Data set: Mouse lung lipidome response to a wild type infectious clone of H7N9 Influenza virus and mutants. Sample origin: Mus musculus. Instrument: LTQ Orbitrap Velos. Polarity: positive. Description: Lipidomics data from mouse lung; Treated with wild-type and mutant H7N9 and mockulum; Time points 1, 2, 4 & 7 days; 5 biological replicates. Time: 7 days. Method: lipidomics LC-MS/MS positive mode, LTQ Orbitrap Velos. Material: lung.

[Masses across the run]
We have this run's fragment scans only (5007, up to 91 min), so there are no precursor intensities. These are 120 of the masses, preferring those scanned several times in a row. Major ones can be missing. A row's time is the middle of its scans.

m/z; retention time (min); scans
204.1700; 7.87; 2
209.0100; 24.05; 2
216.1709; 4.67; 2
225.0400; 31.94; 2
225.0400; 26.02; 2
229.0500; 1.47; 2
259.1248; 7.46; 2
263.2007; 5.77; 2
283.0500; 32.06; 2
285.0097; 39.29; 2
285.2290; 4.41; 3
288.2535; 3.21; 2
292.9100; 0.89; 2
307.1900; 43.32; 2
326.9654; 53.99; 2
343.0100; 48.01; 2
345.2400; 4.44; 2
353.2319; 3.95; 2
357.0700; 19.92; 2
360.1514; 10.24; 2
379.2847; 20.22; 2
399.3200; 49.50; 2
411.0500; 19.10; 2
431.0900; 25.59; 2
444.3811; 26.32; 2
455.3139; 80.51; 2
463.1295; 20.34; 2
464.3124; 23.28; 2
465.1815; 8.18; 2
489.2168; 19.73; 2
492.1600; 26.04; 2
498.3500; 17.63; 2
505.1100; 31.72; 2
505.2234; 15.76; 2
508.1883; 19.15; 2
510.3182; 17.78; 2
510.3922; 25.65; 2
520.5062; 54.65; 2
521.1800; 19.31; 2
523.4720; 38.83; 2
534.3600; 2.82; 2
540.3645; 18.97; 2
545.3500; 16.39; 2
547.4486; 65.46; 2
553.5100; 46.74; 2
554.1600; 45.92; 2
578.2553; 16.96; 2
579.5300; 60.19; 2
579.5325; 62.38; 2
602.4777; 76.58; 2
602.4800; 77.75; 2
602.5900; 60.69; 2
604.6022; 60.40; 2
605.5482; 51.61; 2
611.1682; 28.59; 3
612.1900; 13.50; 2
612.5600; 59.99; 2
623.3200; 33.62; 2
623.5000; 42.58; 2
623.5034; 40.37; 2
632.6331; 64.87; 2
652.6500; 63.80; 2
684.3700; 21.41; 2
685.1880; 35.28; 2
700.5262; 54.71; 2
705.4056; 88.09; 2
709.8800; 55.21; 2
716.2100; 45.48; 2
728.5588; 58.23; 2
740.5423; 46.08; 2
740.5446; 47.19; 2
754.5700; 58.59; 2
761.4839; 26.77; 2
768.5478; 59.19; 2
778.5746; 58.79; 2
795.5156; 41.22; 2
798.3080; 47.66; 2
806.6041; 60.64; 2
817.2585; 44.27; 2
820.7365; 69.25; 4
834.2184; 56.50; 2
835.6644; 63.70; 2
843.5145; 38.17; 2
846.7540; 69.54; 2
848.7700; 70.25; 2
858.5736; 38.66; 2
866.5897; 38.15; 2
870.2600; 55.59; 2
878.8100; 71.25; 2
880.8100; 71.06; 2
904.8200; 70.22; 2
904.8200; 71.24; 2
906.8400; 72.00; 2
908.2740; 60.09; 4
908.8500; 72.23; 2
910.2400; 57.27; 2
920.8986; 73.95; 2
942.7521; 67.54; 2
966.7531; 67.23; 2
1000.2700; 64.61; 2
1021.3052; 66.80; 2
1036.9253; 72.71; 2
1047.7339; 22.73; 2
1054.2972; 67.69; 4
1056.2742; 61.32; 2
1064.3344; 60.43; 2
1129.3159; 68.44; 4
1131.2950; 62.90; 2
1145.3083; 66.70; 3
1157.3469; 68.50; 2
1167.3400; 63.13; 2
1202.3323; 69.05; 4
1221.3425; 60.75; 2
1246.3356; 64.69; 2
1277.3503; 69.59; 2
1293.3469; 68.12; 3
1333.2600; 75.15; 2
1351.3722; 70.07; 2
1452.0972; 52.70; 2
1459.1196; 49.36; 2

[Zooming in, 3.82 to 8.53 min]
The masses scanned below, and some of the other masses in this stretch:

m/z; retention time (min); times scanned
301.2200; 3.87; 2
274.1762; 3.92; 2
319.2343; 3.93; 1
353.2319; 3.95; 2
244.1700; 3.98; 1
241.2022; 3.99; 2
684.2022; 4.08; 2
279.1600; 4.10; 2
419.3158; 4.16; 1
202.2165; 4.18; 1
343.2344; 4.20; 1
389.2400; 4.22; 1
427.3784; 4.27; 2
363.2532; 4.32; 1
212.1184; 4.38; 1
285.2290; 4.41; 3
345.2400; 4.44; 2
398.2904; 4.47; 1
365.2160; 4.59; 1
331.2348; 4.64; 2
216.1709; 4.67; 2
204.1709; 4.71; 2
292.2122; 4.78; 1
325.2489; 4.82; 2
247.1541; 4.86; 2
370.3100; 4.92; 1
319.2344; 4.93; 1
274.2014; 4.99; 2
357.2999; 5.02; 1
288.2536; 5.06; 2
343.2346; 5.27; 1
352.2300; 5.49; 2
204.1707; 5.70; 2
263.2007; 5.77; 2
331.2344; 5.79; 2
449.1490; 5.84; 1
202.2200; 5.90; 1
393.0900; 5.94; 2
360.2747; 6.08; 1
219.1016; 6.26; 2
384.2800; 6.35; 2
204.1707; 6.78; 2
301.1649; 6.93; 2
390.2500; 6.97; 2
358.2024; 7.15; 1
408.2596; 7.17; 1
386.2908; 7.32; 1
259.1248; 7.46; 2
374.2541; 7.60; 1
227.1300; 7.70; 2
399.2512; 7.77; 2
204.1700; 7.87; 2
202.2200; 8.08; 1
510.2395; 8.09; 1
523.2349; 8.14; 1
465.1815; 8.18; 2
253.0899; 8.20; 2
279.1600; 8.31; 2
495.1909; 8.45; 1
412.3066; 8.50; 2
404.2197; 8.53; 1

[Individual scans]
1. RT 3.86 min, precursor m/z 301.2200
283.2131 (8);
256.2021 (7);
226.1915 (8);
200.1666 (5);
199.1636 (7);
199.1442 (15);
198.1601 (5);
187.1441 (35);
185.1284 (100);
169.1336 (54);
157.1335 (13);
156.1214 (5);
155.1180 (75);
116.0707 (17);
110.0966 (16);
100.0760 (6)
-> Small ions: 100.0760 C5H10NO+. Formula: undetermined. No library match.

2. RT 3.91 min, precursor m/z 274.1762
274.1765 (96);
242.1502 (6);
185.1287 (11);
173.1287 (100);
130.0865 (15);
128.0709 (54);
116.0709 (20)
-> Tentative composition C12H24N3O4+.
Peaks: 274.1765 C12H24N3O4+ (precursor); 242.1502 C11H20N3O3+ (CH4O lost); 185.1287 C9H17N2O2+ (C3H7NO2 lost); 173.1287 C8H17N2O2+; 130.0865 C6H12NO2+; 128.0709 C6H10NO2+; 116.0709 C5H10NO2+

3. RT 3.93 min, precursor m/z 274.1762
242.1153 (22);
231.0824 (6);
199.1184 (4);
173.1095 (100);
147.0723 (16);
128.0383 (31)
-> Tentative composition C12H24N3O4+. This scan alone may not settle the call. Some main peaks are unassigned, so the spectrum may be mixed.

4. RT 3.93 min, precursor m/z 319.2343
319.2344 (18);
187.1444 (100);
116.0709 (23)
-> Likely formula C14H30N4O4 ([M+H]+, ion C14H31N4O4+).
Peaks: 319.2344 C14H31N4O4+ (precursor); 187.1444 C9H19N2O2+; 116.0709 C5H10NO2+
Structure candidates for C14H30N4O4 [M+H]+, most likely first: COC(=O)NCCCNCCCCNCCCNC(=O)OC (in silico) 20%; something else 80%

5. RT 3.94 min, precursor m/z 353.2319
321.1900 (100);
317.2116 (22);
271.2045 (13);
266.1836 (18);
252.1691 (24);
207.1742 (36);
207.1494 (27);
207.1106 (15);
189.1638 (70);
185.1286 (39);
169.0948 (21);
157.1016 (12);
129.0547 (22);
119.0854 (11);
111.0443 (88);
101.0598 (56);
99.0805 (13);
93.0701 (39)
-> Composition C20H33O5+; not identified further.
Peaks: 317.2116 C20H29O3+ (2 H2O lost); 207.1742 C14H23O+; 189.1638 C14H21+; 157.1016 C12H13+; 129.0547 C6H9O3+; 119.0854 C9H11+; 111.0443 C6H7O2+; 101.0598 C5H9O2+; 99.0805 C6H11O+; 93.0701 C7H9+

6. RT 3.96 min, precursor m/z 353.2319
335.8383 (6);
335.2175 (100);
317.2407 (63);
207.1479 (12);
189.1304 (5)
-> Composition C20H33O5+; not identified further. This scan alone may not settle the call.

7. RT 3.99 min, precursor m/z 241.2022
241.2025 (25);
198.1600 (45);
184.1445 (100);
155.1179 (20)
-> Tentative composition C12H25N4O+.
Peaks: 241.2025 C12H25N4O+ (precursor); 198.1600 C10H20N3O+ (C2H5N lost); 184.1445 C9H18N3O+ (C3H7N lost); 155.1179 C8H15N2O+ (C4H10N2 lost)

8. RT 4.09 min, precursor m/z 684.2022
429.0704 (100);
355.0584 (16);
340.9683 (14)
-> Reads as siloxane background ion. This scan alone may not settle the call.

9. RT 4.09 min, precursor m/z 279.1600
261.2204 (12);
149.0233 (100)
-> Likely formula C16H22O4 ([M+H]+, ion C16H23O4+). This scan alone may not settle the call.
Peaks: 149.0233 C8H5O3+
Structure candidates for C16H22O4 [M+H]+, most likely first: Dibutyl phthalate, CCCCOC(=O)c1ccccc1C(=O)OCCCC 16%; something else 84%

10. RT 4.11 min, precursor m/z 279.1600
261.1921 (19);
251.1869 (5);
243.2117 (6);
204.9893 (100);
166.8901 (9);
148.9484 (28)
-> Tentative composition C16H23O4+. This scan alone may not settle the call. Some main peaks are unassigned, so the spectrum may be mixed.

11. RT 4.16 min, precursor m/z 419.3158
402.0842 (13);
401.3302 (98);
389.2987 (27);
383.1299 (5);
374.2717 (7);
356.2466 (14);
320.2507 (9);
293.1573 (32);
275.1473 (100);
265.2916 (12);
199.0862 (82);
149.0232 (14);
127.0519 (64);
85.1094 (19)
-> Tentative composition C26H43O4+. This scan alone may not settle the call. Some main peaks are unassigned, so the spectrum may be mixed.

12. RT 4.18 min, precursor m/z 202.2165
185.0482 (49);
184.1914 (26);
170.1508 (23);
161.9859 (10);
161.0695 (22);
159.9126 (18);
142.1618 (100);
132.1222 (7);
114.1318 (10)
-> Tentative composition C12H28NO+. Some main peaks are unassigned, so the spectrum may be mixed.

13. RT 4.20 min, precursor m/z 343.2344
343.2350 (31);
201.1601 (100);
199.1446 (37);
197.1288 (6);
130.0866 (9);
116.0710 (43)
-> Tentative formulas, best first: C16H31N4O4+ 0.59. Top candidate: [M+H]+ of C16H30N4O4. Under C16H31N4O4+: fragments: 201.1601 C10H21N2O2+, 199.1446 C10H19N2O2+, 197.1288 C10H17N2O2+, 130.0866 C6H12NO2+, 116.0710 C5H10NO2+. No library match.

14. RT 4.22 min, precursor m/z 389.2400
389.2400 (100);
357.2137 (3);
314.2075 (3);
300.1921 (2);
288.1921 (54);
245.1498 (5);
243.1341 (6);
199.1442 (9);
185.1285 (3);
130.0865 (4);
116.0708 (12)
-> Small ions: 130.0865 C6H12NO2+, 116.0708 C5H10NO2+. Tentative formulas, best first: C17H33N4O6+ 0.09. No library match.

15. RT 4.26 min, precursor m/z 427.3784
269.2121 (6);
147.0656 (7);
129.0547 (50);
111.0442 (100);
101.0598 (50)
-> Likely formula C26H50O4 ([M+H]+, ion C26H51O4+). Class: Fatty Acyls.
Peaks: 269.2121 C16H29O3+; 147.0656 C6H11O4+; 129.0547 C6H9O3+; 111.0442 C6H7O2+; 101.0598 C5H9O2+
Structure candidates for C26H50O4 [M+H]+, most likely first: bis(8-methylnonyl) hexanedioate, CC(C)CCCCCCCOC(=O)CCCCC(=O)OCCCCCCCC(C)C 21%; didecyl hexanedioate, CCCCCCCCCCOC(=O)CCCCC(=O)OCCCCCCCCCC 8%; bis(5-methyl-2-propan-2-ylhexyl) hexanedioate, CC(C)CCC(COC(=O)CCCCC(=O)OCC(CCC(C)C)C(C)C)C(C)C 3%; something else 68%

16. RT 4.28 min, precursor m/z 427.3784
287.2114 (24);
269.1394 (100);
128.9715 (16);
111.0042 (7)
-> Composition C26H51O4+; not identified further. This scan alone may not settle the call. Some main peaks are unassigned, so the spectrum may be mixed.

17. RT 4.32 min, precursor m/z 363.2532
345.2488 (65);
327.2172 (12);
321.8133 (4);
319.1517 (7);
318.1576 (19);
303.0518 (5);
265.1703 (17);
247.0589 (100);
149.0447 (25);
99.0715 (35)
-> Tentative composition C22H35O4+. Some main peaks are unassigned, so the spectrum may be mixed.

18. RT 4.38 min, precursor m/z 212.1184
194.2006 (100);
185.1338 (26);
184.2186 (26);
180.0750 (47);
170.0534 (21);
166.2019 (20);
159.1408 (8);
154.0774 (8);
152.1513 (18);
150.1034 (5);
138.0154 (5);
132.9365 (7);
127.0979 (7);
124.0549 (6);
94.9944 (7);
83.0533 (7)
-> Tentative composition C13H14N3+. This scan alone may not settle the call. Some main peaks are unassigned, so the spectrum may be mixed.

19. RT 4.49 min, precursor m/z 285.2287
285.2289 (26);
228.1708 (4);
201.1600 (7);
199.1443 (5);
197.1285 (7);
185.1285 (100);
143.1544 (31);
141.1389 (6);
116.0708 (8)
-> Tentative formulas, best first: C14H29N4O2+ 0.73. Top candidate: [M+H]+ of C14H28N4O2. Under C14H29N4O2+: assigned product ions: 228.1708 C11H22N3O2+, 201.1600 C10H21N2O2+, 199.1443 C10H19N2O2+, 197.1285 C10H17N2O2+, 185.1285 C9H17N2O2+, 143.1544 C8H19N2+, 141.1389 C8H17N2+, 116.0708 C5H10NO2+. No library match.

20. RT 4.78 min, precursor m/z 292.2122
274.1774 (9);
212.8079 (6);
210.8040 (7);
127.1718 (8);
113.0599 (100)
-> Tentative formulas, best first: C14H30NO5+ 0.31. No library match.

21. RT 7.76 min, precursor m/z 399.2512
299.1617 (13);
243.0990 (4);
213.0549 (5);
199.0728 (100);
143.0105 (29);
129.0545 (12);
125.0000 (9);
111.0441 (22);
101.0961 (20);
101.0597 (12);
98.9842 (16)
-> Likely Tri(butoxyethyl)phosphate, CCCCOCCOP(=O)(OCCOCCCC)OCCOCCCC or a close isomer (C18H39O7P, [M+H]+). Class: Organic phosphoric acids and derivatives.
Peaks: 299.1617 C12H28O6P+; 243.0990 C8H20O6P+; 199.0728 C6H16O5P+; 143.0105 C2H8O5P+; 129.0545 C6H9O3+; 125.0000 C2H6O4P+; 111.0441 C6H7O2+; 101.0961 C6H13O+; 101.0597 C5H9O2+; 98.9842 H4O4P+
Structure candidates for C18H39O7P [M+H]+, most likely first: Tri(butoxyethyl)phosphate, CCCCOCCOP(=O)(OCCOCCCC)OCCOCCCC 44%; something else 56%

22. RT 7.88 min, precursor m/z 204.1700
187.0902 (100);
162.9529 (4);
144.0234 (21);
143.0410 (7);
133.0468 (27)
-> Composition C9H22N3O2+; not identified further. This scan alone may not settle the call. Some main peaks are unassigned, so the spectrum may be mixed.

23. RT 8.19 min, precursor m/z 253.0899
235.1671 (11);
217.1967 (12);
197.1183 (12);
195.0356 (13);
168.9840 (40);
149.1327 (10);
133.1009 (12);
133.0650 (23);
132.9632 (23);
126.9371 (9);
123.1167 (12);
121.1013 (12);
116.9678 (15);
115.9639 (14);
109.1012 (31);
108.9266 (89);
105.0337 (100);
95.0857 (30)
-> Small ions: 149.1327 C11H17+, 133.1009 C10H13+, 123.1167 C9H15+, 121.1013 C9H13+, 109.1012 C8H13+, 95.0857 C7H11+. Formula: undetermined. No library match.

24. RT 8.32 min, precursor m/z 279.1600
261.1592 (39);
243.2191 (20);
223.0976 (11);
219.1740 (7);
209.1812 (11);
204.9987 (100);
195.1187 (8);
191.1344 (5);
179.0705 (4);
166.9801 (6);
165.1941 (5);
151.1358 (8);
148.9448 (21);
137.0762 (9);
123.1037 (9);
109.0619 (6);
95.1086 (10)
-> Composition C16H23O4+; not identified further. This scan alone may not settle the call. Some main peaks are unassigned, so the spectrum may be mixed.

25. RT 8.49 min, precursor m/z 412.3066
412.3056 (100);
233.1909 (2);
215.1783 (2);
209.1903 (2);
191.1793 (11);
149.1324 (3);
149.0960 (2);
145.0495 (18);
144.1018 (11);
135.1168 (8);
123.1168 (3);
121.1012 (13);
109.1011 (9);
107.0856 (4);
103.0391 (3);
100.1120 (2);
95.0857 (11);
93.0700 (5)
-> Tentative composition C23H42NO5+.
Peaks: 412.3056 C23H42NO5+ (precursor); 233.1909 C16H25O+; 209.1903 C14H25O+; 191.1793 C14H23+; 149.1324 C11H17+; 149.0960 C10H13O+; 145.0495 C6H9O4+; 144.1018 C7H14NO2+; 135.1168 C10H15+; 123.1168 C9H15+; 121.1012 C9H13+; 109.1011 C8H13+; 107.0856 C8H11+; 103.0391 C4H7O3+; 100.1120 C6H14N+; 95.0857 C7H11+; 93.0700 C7H9+

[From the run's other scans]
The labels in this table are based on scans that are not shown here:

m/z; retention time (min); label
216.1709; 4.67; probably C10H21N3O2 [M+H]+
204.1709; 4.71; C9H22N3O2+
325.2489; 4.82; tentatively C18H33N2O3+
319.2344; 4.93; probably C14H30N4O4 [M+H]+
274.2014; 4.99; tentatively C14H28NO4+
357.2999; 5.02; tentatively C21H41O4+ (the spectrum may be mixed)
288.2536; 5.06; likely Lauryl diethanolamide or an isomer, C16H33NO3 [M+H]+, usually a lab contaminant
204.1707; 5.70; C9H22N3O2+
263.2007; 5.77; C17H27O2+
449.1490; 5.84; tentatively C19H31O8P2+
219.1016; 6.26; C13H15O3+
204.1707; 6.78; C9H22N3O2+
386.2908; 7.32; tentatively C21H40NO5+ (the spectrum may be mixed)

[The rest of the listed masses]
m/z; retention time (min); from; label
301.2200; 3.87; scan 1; unknown
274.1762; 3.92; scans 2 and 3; tentatively C12H24N3O4+
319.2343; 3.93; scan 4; probably C14H30N4O4 [M+H]+
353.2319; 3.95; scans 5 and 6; C20H33O5+
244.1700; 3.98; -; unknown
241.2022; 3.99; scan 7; tentatively C12H25N4O+
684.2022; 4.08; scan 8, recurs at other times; probably a siloxane background ion (perhaps background, or a peak's tail)
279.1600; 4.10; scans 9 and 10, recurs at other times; probably C16H22O4 [M+H]+ (perhaps background, or a peak's tail)
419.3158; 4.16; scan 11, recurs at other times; tentatively C26H43O4+ (the spectrum may be mixed) (perhaps background, or a peak's tail)
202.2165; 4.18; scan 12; tentatively C12H28NO+ (the spectrum may be mixed)
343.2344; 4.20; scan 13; unknown
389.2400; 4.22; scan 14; unknown
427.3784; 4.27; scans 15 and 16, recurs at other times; probably C26H50O4 [M+H]+ (perhaps background, or a peak's tail)
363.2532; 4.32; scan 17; tentatively C22H35O4+ (the spectrum may be mixed)
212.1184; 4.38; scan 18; tentatively C13H14N3+ (the spectrum may be mixed)
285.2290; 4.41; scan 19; unknown
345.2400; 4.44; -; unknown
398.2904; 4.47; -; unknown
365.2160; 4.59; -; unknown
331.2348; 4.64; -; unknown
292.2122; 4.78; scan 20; unknown
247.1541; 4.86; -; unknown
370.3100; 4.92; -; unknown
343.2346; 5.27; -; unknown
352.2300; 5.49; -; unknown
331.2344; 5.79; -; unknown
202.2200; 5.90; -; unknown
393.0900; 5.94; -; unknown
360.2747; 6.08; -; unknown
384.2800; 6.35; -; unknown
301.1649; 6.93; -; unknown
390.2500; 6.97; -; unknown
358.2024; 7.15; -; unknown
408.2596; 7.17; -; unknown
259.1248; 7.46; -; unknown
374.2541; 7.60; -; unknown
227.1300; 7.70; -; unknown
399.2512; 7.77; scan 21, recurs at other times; likely Tri(butoxyethyl)phosphate or an isomer, C18H39O7P [M+H]+, usually a lab contaminant (perhaps background, or a peak's tail)
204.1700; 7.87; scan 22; probably C9H22N3O2+ (the spectrum may be mixed)
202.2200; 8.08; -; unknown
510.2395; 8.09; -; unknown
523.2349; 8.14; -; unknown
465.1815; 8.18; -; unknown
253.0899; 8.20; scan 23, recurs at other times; unknown (perhaps background, or a peak's tail)
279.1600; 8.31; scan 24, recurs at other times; probably C16H23O4+ (the spectrum may be mixed) (perhaps background, or a peak's tail)
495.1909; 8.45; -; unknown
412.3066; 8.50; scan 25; tentatively C23H42NO5+
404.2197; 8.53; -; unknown